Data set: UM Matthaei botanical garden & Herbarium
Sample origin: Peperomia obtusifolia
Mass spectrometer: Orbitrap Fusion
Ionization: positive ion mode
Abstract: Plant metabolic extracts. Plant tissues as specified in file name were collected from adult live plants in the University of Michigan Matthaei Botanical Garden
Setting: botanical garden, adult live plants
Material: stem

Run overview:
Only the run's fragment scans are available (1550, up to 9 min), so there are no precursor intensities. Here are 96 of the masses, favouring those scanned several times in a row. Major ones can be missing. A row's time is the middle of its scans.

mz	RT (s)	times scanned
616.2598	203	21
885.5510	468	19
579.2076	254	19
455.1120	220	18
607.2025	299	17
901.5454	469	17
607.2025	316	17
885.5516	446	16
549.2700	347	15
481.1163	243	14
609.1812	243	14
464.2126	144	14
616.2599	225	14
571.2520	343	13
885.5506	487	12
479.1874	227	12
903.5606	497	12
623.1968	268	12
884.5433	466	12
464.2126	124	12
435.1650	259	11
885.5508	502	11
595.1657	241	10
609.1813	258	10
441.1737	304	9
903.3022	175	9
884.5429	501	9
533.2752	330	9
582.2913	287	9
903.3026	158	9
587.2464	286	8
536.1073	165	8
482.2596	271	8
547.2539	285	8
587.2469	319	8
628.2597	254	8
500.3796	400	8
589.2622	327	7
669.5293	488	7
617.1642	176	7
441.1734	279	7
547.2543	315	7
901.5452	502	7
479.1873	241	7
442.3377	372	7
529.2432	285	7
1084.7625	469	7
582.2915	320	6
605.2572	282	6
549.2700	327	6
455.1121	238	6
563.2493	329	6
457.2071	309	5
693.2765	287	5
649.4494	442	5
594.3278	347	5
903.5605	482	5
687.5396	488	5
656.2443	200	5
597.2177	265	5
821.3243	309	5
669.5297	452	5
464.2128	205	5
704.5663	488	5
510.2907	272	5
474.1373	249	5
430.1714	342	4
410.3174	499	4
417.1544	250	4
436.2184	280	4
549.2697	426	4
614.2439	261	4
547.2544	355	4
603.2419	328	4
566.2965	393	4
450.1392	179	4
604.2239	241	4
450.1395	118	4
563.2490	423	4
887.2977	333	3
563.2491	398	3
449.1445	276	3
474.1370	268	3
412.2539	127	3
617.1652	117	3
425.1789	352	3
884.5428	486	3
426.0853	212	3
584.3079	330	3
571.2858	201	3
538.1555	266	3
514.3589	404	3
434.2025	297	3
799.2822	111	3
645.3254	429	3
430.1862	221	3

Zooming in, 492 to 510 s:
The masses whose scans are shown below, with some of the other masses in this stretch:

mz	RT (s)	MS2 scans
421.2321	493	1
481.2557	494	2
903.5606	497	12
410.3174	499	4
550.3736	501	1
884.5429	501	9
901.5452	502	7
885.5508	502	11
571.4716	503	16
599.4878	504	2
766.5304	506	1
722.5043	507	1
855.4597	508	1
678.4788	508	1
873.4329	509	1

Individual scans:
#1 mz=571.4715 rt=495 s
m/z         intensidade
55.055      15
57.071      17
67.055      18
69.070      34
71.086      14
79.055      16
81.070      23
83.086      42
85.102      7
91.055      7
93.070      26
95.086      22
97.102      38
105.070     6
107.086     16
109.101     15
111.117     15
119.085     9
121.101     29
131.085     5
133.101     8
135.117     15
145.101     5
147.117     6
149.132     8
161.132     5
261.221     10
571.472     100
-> Tentative composition C37H63O4+.
Assigned peaks: 55.055 C4H7+; 57.071 C4H9+; 67.055 C5H7+; 69.070 C5H9+; 71.086 C5H11+; 79.055 C6H7+; 81.070 C6H9+; 83.086 C6H11+; 85.102 C6H13+; 91.055 C7H7+; 93.070 C7H9+; 95.086 C7H11+; 97.102 C7H13+; 105.070 C8H9+; 107.086 C8H11+; 109.101 C8H13+; 111.117 C8H15+; 119.085 C9H11+; 121.101 C9H13+; 131.085 C10H11+; 133.101 C10H13+; 135.117 C10H15+; 145.101 C11H13+; 147.117 C11H15+; 149.132 C11H17+; 161.132 C12H17+; 261.221 C18H29O+; 571.472 precursor

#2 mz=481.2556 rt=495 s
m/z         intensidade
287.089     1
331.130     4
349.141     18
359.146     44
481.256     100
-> Tentative composition C27H38NaO6+.
Assigned peaks: 349.141 C20H22NaO4+; 359.146 C18H24NaO6+; 481.256 precursor

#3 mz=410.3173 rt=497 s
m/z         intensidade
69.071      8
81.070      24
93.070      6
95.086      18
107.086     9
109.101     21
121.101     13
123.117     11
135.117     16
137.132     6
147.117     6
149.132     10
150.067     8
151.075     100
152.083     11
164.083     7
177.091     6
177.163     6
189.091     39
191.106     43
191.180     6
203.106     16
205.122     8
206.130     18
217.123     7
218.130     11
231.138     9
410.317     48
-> Formula only (level 4): ion C28H42O2+; adduct uncertain.
Assigned peaks: 69.071 C5H9+; 81.070 C6H9+; 93.070 C7H9+; 95.086 C7H11+; 107.086 C8H11+; 109.101 C8H13+; 121.101 C9H13+; 123.117 C9H15+; 135.117 C10H15+; 137.132 C10H17+; 147.117 C11H15+; 149.132 C11H17+; 151.075 C9H11O2+; 152.083 C9H12O2+•; 177.091 C11H13O2+; 177.163 C13H21+; 189.091 C12H13O2+; 191.106 C12H15O2+; 191.180 C14H23+; 203.106 C13H15O2+; 205.122 C13H17O2+; 206.130 C13H18O2+•; 217.123 C14H17O2+; 218.130 C14H18O2+•; 231.138 C15H19O2+; 410.317 precursor

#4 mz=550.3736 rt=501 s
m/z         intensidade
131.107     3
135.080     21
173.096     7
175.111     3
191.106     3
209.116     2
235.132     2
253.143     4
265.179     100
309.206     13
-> [M+NH4]+ of C31H48O7; best candidate, uncertain: CCCCOCCOCC(O)COc1ccc(C(C)(C)c2ccc(OCC(O)COCCCC)cc2)cc1.
Candidates for C31H48O7 [M+NH4]+, with the chance of each: CCCCOCCOCC(O)COc1ccc(C(C)(C)c2ccc(OCC(O)COCCCC)cc2)cc1 65%; CC(C)COCCOCC(O)COc1ccc(C(C)(C)c2ccc(OCC(O)COCC(C)C)cc2)cc1 (in silico) 3%; none of these 32%
Assigned peaks: 135.080 C9H11O+; 173.096 C12H13O+; 265.179 C16H25O3+; 309.206 C18H29O4+

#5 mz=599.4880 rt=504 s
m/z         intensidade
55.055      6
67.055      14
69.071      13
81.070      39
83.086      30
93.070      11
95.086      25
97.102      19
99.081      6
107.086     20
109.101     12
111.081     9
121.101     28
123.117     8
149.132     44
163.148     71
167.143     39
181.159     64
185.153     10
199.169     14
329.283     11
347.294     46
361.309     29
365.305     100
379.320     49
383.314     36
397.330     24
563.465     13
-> C35H67O7+; most likely C35H66O7 as [M+H]+. No structure assigned.
Assigned peaks: 55.055 C4H7+; 67.055 C5H7+; 69.071 C5H9+; 81.070 C6H9+; 83.086 C6H11+; 93.070 C7H9+; 95.086 C7H11+; 97.102 C7H13+; 99.081 C6H11O+; 107.086 C8H11+; 109.101 C8H13+; 111.081 C7H11O+; 121.101 C9H13+; 123.117 C9H15+; 149.132 C11H17+; 163.148 C12H19+; 167.143 C11H19O+; 181.159 C12H21O+; 185.153 C11H21O2+; 199.169 C12H23O2+; 329.283 C23H37O+; 365.305 C23H41O3+; 379.320 C24H43O3+; 397.330 C24H45O4+; 563.465 C35H63O5+ loss of 2 H2O

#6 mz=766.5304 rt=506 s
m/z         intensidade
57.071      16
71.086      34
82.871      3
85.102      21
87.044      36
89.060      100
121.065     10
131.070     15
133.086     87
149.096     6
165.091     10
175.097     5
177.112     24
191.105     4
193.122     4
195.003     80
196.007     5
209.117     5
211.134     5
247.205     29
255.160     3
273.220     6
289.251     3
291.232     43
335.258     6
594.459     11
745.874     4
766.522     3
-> Tentatively CCCCCCCCCc1ccc(OCCOCCOCCOCCOCCOCCOCCOCCOCCOCCOCCOCCO)cc1 or a related isomer (C39H72O13, [M+NH4]+).
Candidates for C39H72O13 [M+NH4]+, with the chance of each: CCCCCCCCCc1ccc(OCCOCCOCCOCCOCCOCCOCCOCCOCCOCCOCCOCCO)cc1 33%; CCCCCCC(C)(C)c1ccc(OCCOCCOCCOCCOCCOCCOCCOCCOCCOCCOCCOCCO)cc1 4%; none of these 63%
Assigned peaks: 57.071 C4H9+; 71.086 C5H11+; 85.102 C6H13+; 87.044 C4H7O2+; 89.060 C4H9O2+; 121.065 C8H9O+; 131.070 C6H11O3+; 133.086 C6H13O3+; 149.096 C10H13O+; 165.091 C10H13O2+; 175.097 C8H15O4+; 177.112 C8H17O4+; 209.117 C12H17O3+; 211.134 C12H19O3+; 247.205 C17H27O+; 291.232 C19H31O2+; 335.258 C21H35O3+; 594.459 C31H64NO9+

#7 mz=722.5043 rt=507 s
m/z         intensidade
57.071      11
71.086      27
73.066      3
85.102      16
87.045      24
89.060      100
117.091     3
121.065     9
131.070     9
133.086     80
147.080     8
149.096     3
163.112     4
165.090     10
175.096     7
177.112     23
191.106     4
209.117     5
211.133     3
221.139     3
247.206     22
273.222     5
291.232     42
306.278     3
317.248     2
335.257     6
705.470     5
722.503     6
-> Tentatively CCCCCCCCCc1ccc(OCCOCCOCCOCCOCCOCCOCCOCCOCCOCCOCCO)cc1 or a related isomer (C37H68O12, [M+NH4]+). Likely class: Phenol ethers.
Candidates for C37H68O12 [M+NH4]+, with the chance of each: CCCCCCCCCc1ccc(OCCOCCOCCOCCOCCOCCOCCOCCOCCOCCOCCO)cc1 37%; CCCCCCC(C)(C)c1ccc(OCCOCCOCCOCCOCCOCCOCCOCCOCCOCCOCCO)cc1 11%; CCC(C)CCC(CC)c1ccc(OCCOCCOCCOCCOCCOCCOCCOCCOCCOCCOCCO)cc1 6%; none of these 46%
Assigned peaks: 57.071 C4H9+; 71.086 C5H11+; 85.102 C6H13+; 87.045 C4H7O2+; 89.060 C4H9O2+; 121.065 C8H9O+; 131.070 C6H11O3+; 133.086 C6H13O3+; 147.080 C10H11O+; 165.090 C10H13O2+; 175.096 C8H15O4+; 177.112 C8H17O4+; 191.106 C12H15O2+; 209.117 C12H17O3+; 247.206 C17H27O+; 273.222 C19H29O+; 291.232 C19H31O2+; 335.257 C21H35O3+; 722.503 precursor

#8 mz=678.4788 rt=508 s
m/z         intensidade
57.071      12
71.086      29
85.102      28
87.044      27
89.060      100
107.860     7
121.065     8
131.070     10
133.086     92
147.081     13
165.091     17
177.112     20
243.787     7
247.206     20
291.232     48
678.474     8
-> C35H68NO11+; most likely C35H64O11 as [M+NH4]+. No structure assigned.
Candidates for C35H64O11 [M+NH4]+, with the chance of each: CCCCCCCCCc1ccc(OCCOCCOCCOCCOCCOCCOCCOCCOCCOCCO)cc1 29%; CCCCCCC(C)(C)c1ccc(OCCOCCOCCOCCOCCOCCOCCOCCOCCOCCO)cc1 14%; CC(C)C(C)CC(C)(C)c1ccc(OCCOCCOCCOCCOCCOCCOCCOCCOCCOCCO)cc1 6%; CC(C)CCCCCCc1ccc(OCCOCCOCCOCCOCCOCCOCCOCCOCCOCCO)cc1 3%; none of these 48%
Assigned peaks: 57.071 C4H9+; 71.086 C5H11+; 85.102 C6H13+; 87.044 C4H7O2+; 89.060 C4H9O2+; 121.065 C8H9O+; 131.070 C6H11O3+; 133.086 C6H13O3+; 147.081 C10H11O+; 165.091 C10H13O2+; 177.112 C8H17O4+; 247.206 C17H27O+; 291.232 C19H31O2+; 678.474 precursor

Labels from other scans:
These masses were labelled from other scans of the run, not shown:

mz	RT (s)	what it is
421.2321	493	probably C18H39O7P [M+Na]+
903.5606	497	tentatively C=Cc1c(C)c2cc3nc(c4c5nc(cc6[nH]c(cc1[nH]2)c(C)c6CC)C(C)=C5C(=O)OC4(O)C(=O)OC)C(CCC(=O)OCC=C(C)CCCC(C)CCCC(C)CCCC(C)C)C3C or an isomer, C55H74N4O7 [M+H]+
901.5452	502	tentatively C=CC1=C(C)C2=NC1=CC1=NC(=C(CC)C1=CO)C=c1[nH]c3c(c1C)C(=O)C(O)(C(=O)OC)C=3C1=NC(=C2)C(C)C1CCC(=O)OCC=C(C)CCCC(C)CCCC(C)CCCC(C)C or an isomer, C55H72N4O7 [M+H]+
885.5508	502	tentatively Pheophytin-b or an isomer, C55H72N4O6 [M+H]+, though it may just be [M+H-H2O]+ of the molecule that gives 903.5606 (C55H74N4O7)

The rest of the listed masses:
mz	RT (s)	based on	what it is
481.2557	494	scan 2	tentatively C27H38NaO6+
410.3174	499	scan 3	C28H42O2+
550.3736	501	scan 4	tentatively CCCCOCCOCC(O)COc1ccc(C(C)(C)c2ccc(OCC(O)COCCCC)cc2)cc1, C31H48O7 [M+NH4]+, usually a lab contaminant
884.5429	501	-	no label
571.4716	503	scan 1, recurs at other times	tentatively C37H63O4+ (perhaps background, or a peak's tail)
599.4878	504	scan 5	probably C35H66O7 [M+H]+
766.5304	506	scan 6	tentatively CCCCCCCCCc1ccc(OCCOCCOCCOCCOCCOCCOCCOCCOCCOCCOCCOCCO)cc1 or an isomer, C39H72O13 [M+NH4]+, usually a lab contaminant
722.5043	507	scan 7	tentatively CCCCCCCCCc1ccc(OCCOCCOCCOCCOCCOCCOCCOCCOCCOCCOCCO)cc1 or an isomer, C37H68O12 [M+NH4]+, usually a lab contaminant
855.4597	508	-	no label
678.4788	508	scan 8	probably C35H64O11 [M+NH4]+
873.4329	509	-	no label